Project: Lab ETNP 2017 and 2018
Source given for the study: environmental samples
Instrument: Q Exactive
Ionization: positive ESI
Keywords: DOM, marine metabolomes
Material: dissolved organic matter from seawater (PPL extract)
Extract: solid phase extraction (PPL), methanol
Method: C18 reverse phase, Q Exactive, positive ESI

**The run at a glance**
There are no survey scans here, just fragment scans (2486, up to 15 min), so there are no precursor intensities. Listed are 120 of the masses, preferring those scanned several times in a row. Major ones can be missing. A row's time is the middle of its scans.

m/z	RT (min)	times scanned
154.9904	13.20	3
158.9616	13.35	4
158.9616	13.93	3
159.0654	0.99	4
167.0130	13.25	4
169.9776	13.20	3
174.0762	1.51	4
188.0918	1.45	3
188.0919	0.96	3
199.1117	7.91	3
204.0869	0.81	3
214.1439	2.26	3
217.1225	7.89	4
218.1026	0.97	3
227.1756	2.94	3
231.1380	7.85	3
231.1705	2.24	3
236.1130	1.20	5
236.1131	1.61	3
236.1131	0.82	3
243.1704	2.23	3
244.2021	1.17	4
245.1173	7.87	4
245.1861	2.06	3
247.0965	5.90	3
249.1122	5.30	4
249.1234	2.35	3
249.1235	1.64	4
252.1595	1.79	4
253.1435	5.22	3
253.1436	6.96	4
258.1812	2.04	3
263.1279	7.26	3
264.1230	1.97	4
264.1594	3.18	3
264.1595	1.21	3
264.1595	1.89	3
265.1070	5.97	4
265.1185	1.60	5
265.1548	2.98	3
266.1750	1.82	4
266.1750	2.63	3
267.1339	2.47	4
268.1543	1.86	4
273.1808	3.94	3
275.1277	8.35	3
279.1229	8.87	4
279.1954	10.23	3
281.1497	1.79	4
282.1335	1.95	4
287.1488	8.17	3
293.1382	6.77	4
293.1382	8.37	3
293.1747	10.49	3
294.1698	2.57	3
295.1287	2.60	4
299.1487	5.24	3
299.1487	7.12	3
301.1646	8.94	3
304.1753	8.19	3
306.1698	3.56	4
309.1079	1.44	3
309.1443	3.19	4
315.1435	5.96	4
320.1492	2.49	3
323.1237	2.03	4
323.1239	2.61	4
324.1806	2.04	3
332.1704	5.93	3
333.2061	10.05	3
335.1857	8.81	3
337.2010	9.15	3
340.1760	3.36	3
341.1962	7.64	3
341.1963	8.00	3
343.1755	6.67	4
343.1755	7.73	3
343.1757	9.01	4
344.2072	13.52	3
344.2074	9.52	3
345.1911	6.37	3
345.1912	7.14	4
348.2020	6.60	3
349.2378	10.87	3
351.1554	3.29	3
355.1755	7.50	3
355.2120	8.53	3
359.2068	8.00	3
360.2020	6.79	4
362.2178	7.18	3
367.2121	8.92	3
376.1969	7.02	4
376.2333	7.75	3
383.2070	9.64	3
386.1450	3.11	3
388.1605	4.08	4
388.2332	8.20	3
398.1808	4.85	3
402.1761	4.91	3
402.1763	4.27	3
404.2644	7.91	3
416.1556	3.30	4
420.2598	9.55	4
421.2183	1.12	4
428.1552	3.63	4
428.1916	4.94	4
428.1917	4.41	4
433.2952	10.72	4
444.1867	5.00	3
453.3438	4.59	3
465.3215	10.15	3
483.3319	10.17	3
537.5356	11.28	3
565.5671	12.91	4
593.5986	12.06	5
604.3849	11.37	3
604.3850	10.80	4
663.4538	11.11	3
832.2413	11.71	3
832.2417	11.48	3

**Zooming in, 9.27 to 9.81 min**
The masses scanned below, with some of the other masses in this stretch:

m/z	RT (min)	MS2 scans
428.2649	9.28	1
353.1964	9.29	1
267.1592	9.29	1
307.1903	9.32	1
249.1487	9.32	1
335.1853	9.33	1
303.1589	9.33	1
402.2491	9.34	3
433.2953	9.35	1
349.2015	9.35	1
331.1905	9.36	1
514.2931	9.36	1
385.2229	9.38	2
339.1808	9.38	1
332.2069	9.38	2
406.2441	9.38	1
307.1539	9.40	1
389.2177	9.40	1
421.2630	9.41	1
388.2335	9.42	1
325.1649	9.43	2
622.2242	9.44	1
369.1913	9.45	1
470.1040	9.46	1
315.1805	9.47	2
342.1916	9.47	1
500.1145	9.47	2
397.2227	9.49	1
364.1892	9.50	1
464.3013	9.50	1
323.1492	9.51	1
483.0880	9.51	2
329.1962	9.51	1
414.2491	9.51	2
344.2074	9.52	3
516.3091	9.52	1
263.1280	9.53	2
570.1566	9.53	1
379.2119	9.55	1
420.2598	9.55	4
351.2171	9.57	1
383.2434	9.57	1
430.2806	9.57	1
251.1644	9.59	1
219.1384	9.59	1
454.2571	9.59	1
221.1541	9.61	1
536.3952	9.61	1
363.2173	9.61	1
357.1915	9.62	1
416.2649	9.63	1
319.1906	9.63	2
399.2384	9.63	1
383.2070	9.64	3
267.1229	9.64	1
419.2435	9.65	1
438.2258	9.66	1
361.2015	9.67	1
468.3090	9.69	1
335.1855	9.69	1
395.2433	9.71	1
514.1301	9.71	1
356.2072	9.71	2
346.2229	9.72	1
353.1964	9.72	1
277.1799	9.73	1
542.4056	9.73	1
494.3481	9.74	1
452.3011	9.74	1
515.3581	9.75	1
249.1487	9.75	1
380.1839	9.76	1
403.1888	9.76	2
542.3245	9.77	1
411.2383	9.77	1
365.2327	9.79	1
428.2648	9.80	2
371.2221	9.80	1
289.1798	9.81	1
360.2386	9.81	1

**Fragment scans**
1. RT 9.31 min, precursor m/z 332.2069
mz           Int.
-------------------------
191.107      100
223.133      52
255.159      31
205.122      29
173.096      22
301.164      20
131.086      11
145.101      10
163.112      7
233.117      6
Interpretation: Likely formula C16H26O6 ([M+NH4]+, ion C16H30NO6+).
Peaks:
  301.164 C15H25O6+
  255.159 C14H23O4+
  233.117 C14H17O3+
  223.133 C13H19O3+
  205.122 C13H17O2+
  173.096 C12H13O+
  163.112 C11H15O+
  131.086 C10H11+

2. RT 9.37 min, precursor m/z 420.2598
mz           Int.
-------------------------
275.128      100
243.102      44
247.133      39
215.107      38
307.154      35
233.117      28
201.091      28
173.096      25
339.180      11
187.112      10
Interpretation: Best ion formula, uncertain: C20H38NO8+. Another ion of the same compound would help confirm this. Some main peaks are unassigned, so the spectrum may be mixed.

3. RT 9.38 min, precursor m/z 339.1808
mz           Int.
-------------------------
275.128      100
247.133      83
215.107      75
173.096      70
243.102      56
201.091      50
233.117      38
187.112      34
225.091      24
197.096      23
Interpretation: Likely formula C18H26O6 ([M+H]+, ion C18H27O6+).
Peaks:
  275.128 C16H19O4+
  247.133 C15H19O3+
  243.102 C15H15O3+
  233.117 C14H17O3+
  225.091 C15H13O2+
  187.112 C13H15O+
  173.096 C12H13O+

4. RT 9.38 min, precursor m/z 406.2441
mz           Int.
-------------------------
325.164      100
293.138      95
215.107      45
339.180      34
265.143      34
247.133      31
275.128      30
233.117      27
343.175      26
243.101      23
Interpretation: [M+NH4]+ of C19H32O8; a weak lead is dimethyl 5,5-bis(3-methoxy-3-oxopropyl)nonanedioate, COC(=O)CCCC(CCCC(=O)OC)(CCC(=O)OC)CCC(=O)OC or something close to it.
Peaks:
  343.175 C17H27O7+
  339.180 C18H27O6+
  325.164 C17H25O6+
  293.138 C16H21O5+
  275.128 C16H19O4+
  215.107 C14H15O2+
Structure candidates for C19H32O8 [M+NH4]+, most likely first:
  10% dimethyl 5,5-bis(3-methoxy-3-oxopropyl)nonanedioate, COC(=O)CCCC(CCCC(=O)OC)(CCC(=O)OC)CCC(=O)OC
  90% something else

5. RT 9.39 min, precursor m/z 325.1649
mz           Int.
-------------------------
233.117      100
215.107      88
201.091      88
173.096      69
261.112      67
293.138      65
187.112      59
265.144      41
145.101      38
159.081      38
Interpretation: Likely formula C17H24O6 ([M+H]+, ion C17H25O6+).
Peaks:
  293.138 C16H21O5+
  265.144 C15H21O4+
  261.112 C15H17O4+
  233.117 C14H17O3+
  215.107 C14H15O2+
  187.112 C13H15O+
  173.096 C12H13O+
  159.081 C11H11O+

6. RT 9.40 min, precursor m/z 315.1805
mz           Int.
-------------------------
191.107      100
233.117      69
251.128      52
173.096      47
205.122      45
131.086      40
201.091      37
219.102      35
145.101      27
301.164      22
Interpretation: Likely formula C16H26O6 ([M+H]+, ion C16H27O6+).
Peaks:
  301.164 C15H25O6+
  251.128 C14H19O4+
  233.117 C14H17O3+
  219.102 C13H15O3+
  205.122 C13H17O2+
  201.091 C13H13O2+
  173.096 C12H13O+
  131.086 C10H11+

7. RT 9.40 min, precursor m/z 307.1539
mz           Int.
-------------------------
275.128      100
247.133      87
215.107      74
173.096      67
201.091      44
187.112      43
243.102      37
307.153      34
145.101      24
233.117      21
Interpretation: Composition C17H23O5+; not identified further.
Peaks:
  307.153 C17H23O5+ (precursor)
  275.128 C16H19O4+
  247.133 C15H19O3+
  243.102 C15H15O3+
  233.117 C14H17O3+
  215.107 C14H15O2+
  201.091 C13H13O2+
  187.112 C13H15O+
  173.096 C12H13O+

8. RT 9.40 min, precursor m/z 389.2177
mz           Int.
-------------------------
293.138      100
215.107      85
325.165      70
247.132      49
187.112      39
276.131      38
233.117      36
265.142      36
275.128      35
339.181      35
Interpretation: Elutes with scan 4, and the two masses fit one molecule, C19H32O8, as [M+NH4]+ there and [M+H]+ here. So this ion is probably C19H33O8+.
Peaks:
  339.181 C18H27O6+
  325.165 C17H25O6+
  293.138 C16H21O5+
  275.128 C16H19O4+
  187.112 C13H15O+

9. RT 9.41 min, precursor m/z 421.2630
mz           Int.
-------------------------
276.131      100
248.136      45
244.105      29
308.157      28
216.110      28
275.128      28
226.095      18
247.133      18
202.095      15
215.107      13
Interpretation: Not annotated.

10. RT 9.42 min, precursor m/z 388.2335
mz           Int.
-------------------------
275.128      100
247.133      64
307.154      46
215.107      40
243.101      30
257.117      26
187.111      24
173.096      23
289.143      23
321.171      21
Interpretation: Composition C19H34NO7+; not identified further. Another ion of the same compound would help confirm this.
Peaks:
  321.171 C18H25O5+
  307.154 C17H23O5+
  289.143 C17H21O4+
  275.128 C16H19O4+
  257.117 C16H17O3+
  187.111 C13H15O+
  173.096 C12H13O+

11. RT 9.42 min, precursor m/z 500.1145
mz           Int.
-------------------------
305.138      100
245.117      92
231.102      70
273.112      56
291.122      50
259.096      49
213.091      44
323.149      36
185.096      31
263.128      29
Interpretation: Formula candidates: C19H22N3O13+, score 0.19.

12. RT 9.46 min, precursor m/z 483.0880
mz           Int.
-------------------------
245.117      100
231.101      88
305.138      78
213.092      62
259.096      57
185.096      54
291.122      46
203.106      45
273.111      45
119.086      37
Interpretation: Fragments with one fitting formula: 119.086 C9H11+.

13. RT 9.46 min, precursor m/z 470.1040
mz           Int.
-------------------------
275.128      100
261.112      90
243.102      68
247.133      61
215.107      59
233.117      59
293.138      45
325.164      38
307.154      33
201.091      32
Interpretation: Likely calcium adduct ion: CaC18H26N2O8S+.

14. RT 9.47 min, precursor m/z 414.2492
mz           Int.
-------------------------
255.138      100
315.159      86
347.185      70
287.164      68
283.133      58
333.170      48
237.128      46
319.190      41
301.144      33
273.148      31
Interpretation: Likely formula C21H32O7 ([M+NH4]+, ion C21H36NO7+).
Peaks:
  347.185 C20H27O5+
  333.170 C19H25O5+
  319.190 C19H27O4+
  315.159 C19H23O4+
  301.144 C18H21O4+
  287.164 C18H23O3+
  283.133 C18H19O3+

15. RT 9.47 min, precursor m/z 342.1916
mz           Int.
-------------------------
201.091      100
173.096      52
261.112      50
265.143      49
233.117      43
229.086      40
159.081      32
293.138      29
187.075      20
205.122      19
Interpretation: Likely formula C17H24O6 ([M+NH4]+, ion C17H28NO6+).
Peaks:
  293.138 C16H21O5+
  265.143 C15H21O4+
  261.112 C15H17O4+
  233.117 C14H17O3+
  229.086 C14H13O3+
  205.122 C13H17O2+
  187.075 C12H11O2+
  173.096 C12H13O+
  159.081 C11H11O+

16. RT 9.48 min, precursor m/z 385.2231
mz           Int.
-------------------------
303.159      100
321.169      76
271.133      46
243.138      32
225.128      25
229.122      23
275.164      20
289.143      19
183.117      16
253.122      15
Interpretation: Likely calcium adduct ion: CaC14H37N2O7+.

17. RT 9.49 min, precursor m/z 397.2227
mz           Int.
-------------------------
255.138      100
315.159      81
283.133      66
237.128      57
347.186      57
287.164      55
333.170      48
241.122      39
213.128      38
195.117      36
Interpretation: Appears at about the same time as scan 14, and the two masses fit one molecule, C21H32O7, as [M+NH4]+ there and [M+H]+ here. Going by this scan only: Likely calcium adduct ion: CaC15H37N2O7+.

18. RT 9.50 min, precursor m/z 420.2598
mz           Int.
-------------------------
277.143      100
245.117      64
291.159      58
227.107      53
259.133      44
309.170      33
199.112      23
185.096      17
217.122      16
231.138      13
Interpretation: Best ion formula, uncertain: C20H38NO8+. Another ion of the same compound would help confirm this.
Peaks:
  309.170 C17H25O5+
  291.159 C17H23O4+
  231.138 C15H19O2+
  227.107 C15H15O2+
  217.122 C14H17O2+
  199.112 C14H15O+
  185.096 C13H13O+

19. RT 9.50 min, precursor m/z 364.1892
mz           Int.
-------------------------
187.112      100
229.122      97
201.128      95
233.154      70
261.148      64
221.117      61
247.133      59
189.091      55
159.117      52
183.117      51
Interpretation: Fragments with one fitting formula: 159.117 C12H15+.

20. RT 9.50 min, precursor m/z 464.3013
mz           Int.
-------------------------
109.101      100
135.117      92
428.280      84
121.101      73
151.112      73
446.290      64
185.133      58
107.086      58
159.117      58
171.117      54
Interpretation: Composition C26H42NO6+; not identified further.
Peaks:
  446.290 C26H40NO5+
  428.280 C26H38NO4+
  185.133 C14H17+
  171.117 C13H15+
  159.117 C12H15+
  151.112 C10H15O+
  135.117 C10H15+
  121.101 C9H13+
  109.101 C8H13+
  107.086 C8H11+

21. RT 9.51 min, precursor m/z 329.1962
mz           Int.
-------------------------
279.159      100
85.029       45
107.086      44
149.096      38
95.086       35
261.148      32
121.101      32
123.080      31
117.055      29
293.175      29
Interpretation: Likely formula C17H28O6 ([M+H]+, ion C17H29O6+).
Peaks:
  293.175 C17H25O4+
  279.159 C16H23O4+
  261.148 C16H21O3+
  149.096 C10H13O+
  123.080 C8H11O+
  121.101 C9H13+
  117.055 C5H9O3+
  107.086 C8H11+
  95.086 C7H11+
  85.029 C4H5O2+

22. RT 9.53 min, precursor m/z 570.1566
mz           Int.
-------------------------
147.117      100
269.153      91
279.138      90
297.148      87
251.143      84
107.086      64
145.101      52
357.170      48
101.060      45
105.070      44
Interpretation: Formula candidates: C23H28N3O14+, score 0.19. Fragments with one fitting formula: 147.117 C11H15+, 107.086 C8H11+, 105.070 C8H9+, 101.060 C5H9O2+.

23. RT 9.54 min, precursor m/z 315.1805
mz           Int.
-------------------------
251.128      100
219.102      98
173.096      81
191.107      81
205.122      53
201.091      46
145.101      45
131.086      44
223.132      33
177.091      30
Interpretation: Likely formula C16H26O6 ([M+H]+, ion C16H27O6+).
Peaks:
  251.128 C14H19O4+
  219.102 C13H15O3+
  205.122 C13H17O2+
  201.091 C13H13O2+
  173.096 C12H13O+
  131.086 C10H11+

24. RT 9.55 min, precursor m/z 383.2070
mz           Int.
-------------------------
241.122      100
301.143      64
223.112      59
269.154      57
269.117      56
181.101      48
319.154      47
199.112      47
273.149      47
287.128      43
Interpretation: Best ion formula, uncertain: C20H31O7+.
Peaks:
  319.154 C18H23O5+
  301.143 C18H21O4+
  287.128 C17H19O4+
  273.149 C17H21O3+
  269.154 C18H21O2+
  269.117 C17H17O3+
  199.112 C14H15O+
  181.101 C14H13+

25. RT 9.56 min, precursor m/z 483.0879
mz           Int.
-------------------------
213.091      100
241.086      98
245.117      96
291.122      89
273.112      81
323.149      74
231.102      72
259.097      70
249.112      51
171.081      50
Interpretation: Unknown.

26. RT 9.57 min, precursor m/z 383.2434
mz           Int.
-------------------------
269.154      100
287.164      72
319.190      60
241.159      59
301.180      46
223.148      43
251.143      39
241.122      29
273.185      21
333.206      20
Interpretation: Best ion formula, uncertain: C21H35O6+.
Peaks:
  333.206 C20H29O4+
  319.190 C19H27O4+
  301.180 C19H25O3+
  287.164 C18H23O3+
  273.185 C18H25O2+
  269.154 C18H21O2+
  251.143 C18H19O+

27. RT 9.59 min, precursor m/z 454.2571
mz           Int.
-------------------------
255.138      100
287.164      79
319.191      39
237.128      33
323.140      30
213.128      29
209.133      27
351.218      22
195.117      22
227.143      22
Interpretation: Not annotated.

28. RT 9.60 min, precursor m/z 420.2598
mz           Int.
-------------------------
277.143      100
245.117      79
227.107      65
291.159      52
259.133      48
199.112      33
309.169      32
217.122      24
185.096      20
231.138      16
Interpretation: Unassigned.

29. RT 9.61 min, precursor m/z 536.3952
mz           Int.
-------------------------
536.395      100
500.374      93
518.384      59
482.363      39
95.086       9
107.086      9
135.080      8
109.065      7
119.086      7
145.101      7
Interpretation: Likely formula C31H53NO6 ([M+H]+, ion C31H54NO6+).
Peaks:
  536.395 C31H54NO6+ (precursor)
  518.384 C31H52NO5+
  500.374 C31H50NO4+
  482.363 C31H48NO3+
  135.080 C9H11O+
  119.086 C9H11+
  109.065 C7H9O+
  107.086 C8H11+
  95.086 C7H11+

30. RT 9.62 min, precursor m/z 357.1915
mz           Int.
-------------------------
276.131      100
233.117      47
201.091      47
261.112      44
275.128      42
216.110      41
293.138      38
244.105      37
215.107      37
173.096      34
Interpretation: Best ion formula, uncertain: C18H29O7+. Another ion of the same compound would help confirm this.

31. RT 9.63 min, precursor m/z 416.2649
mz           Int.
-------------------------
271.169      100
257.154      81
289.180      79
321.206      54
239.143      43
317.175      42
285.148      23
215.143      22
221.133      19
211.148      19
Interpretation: Likely formula C21H34O7 ([M+NH4]+, ion C21H38NO7+).
Peaks:
  321.206 C19H29O4+
  317.175 C19H25O4+
  289.180 C18H25O3+
  285.148 C18H21O3+
  271.169 C18H23O2+
  221.133 C17H17+
  215.143 C15H19O+
  211.148 C16H19+

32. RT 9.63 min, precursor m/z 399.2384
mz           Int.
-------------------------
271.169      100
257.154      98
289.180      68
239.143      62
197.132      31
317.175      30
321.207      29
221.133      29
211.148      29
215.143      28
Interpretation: Elutes with scan 31, and together they fit one molecule, C21H34O7, as [M+NH4]+ there and [M+H]+ here. The ion is then C21H35O7+.
Peaks:
  321.207 C19H29O4+
  317.175 C19H25O4+
  289.180 C18H25O3+
  271.169 C18H23O2+
  215.143 C15H19O+
  211.148 C16H19+
  197.132 C15H17+

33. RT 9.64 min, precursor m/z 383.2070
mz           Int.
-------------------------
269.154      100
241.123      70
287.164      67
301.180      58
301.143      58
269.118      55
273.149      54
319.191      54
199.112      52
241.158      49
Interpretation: Likely formula C20H30O7 ([M+H]+, ion C20H31O7+).
Peaks:
  319.191 C19H27O4+
  301.180 C19H25O3+
  301.143 C18H21O4+
  287.164 C18H23O3+
  273.149 C17H21O3+
  269.154 C18H21O2+
  269.118 C17H17O3+
  241.158 C17H21O+
  199.112 C14H15O+

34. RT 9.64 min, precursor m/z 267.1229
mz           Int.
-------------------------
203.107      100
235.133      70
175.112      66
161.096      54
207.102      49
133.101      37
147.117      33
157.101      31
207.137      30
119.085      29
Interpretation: Composition C14H19O5+; not identified further.
Peaks:
  207.102 C12H15O3+
  203.107 C13H15O2+
  175.112 C12H15O+
  161.096 C11H13O+
  157.101 C12H13+
  147.117 C11H15+
  133.101 C10H13+
  119.085 C9H11+

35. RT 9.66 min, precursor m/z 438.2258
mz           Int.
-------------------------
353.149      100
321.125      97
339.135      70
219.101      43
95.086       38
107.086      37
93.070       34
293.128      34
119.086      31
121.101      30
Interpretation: Fragments with one fitting formula: 121.101 C9H13+, 119.086 C9H11+, 107.086 C8H11+, 95.086 C7H11+, 93.070 C7H9+.

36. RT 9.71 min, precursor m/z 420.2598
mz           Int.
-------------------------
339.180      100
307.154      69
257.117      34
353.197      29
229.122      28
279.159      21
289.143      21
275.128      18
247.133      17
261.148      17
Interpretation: Best ion formula, uncertain: C20H38NO8+.
Peaks:
  353.197 C19H29O6+
  339.180 C18H27O6+
  307.154 C17H23O5+
  289.143 C17H21O4+
  229.122 C15H17O2+

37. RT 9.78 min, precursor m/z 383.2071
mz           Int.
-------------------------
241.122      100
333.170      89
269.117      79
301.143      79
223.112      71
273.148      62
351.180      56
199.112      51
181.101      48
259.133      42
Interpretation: Best ion formula, uncertain: C20H31O7+.
Peaks:
  351.180 C19H27O6+
  333.170 C19H25O5+
  301.143 C18H21O4+
  273.148 C17H21O3+
  269.117 C17H17O3+
  199.112 C14H15O+
  181.101 C14H13+

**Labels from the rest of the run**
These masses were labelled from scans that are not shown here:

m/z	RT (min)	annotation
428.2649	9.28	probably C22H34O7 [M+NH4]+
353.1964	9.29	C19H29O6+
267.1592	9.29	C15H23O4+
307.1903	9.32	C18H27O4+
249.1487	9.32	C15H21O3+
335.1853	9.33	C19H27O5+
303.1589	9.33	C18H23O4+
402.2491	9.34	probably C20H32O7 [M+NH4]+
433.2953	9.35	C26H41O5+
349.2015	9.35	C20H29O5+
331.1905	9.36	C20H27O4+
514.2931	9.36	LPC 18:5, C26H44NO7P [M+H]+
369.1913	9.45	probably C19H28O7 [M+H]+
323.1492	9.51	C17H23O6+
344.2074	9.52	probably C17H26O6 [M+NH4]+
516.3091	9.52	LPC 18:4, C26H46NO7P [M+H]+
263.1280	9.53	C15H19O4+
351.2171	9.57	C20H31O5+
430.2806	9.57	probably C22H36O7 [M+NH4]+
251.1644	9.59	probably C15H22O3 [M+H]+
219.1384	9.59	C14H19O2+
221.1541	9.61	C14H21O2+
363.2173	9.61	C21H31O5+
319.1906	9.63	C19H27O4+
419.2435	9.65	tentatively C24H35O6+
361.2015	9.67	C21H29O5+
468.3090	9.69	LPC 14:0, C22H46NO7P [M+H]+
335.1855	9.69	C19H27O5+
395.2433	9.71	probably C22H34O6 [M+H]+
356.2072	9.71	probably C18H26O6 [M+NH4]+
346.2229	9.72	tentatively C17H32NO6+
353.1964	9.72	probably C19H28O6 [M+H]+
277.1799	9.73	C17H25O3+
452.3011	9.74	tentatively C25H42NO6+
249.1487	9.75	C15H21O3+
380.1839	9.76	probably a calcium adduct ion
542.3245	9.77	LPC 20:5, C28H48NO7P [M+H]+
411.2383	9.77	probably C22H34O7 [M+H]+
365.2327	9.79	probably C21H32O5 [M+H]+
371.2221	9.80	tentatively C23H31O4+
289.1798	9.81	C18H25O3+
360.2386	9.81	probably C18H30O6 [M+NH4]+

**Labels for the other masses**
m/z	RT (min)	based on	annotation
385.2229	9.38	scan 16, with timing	probably [M+H]+ of the molecule that gives 402.2491 (C20H32O7)
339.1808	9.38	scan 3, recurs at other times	probably C18H26O6 [M+H]+ (perhaps background, or a peak's tail)
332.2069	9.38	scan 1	probably C16H26O6 [M+NH4]+
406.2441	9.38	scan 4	tentatively dimethyl 5,5-bis(3-methoxy-3-oxopropyl)nonanedioate or an isomer, C19H32O8 [M+NH4]+
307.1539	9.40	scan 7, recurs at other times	C17H23O5+ (perhaps background, or a peak's tail)
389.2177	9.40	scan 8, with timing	probably [M+H]+ of the molecule that gives 406.2441 (C19H32O8)
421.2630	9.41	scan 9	unknown
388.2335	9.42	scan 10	probably C19H34NO7+
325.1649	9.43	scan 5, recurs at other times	probably C17H24O6 [M+H]+ (perhaps background, or a peak's tail)
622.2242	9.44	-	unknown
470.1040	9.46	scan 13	probably a calcium adduct ion
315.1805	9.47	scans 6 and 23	probably C16H26O6 [M+H]+
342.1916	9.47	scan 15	probably C17H24O6 [M+NH4]+
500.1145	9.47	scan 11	unknown
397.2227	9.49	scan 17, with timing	probably [M+H]+ of the molecule that gives 414.2491 (C21H32O7)
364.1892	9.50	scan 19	unknown
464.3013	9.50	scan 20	C26H42NO6+
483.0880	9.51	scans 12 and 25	unknown
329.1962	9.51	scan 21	probably C17H28O6 [M+H]+
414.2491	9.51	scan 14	probably C21H32O7 [M+NH4]+
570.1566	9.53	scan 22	unknown
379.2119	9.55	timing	probably [M+H-H2O]+ of the molecule that gives 414.2491 (C21H32O7)
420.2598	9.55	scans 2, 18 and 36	tentatively C20H38NO8+ (the spectrum may be mixed)
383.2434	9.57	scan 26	tentatively C21H35O6+
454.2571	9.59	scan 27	unknown
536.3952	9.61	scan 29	probably C31H53NO6 [M+H]+
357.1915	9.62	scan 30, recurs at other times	tentatively C18H29O7+ (perhaps background, or a peak's tail)
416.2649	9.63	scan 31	probably C21H34O7 [M+NH4]+
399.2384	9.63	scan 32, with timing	probably [M+H]+ of the molecule that gives 416.2649 (C21H34O7)
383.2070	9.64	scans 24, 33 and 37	probably C20H30O7 [M+H]+
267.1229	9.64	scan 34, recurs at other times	C14H19O5+ (perhaps background, or a peak's tail)
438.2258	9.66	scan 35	unknown
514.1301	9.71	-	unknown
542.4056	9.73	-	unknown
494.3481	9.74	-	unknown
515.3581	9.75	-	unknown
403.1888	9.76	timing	probably [M+K]+ of the molecule that gives 365.2327 (C21H32O5)
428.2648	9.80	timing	probably [M+NH4]+ of the molecule that gives 411.2383 (C22H34O7)

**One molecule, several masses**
- At 9.34 min, 2 masses probably come from one molecule, C20H32O7: 402.2491 [M+NH4]+ and 385.2229 [M+H]+.
- At 9.38 min, 2 masses probably come from one molecule, tentatively dimethyl 5,5-bis(3-methoxy-3-oxopropyl)nonanedioate or an isomer (C19H32O8): 406.2441 [M+NH4]+ and 389.2177 [M+H]+.
- At 9.51 min, 3 masses probably come from one molecule, C21H32O7: 414.2491 [M+NH4]+, 397.2227 [M+H]+ and 379.2119 [M+H-H2O]+.
- At 9.63 min, 2 masses probably come from one molecule, C21H34O7: 416.2649 [M+NH4]+ and 399.2384 [M+H]+.
- At 9.77 min, 2 masses probably come from one molecule, C22H34O7: 411.2383 [M+H]+ and 428.2648 [M+NH4]+.
- At 9.79 min, 2 masses probably come from one molecule, C21H32O5: 365.2327 [M+H]+ and 403.1888 [M+K]+.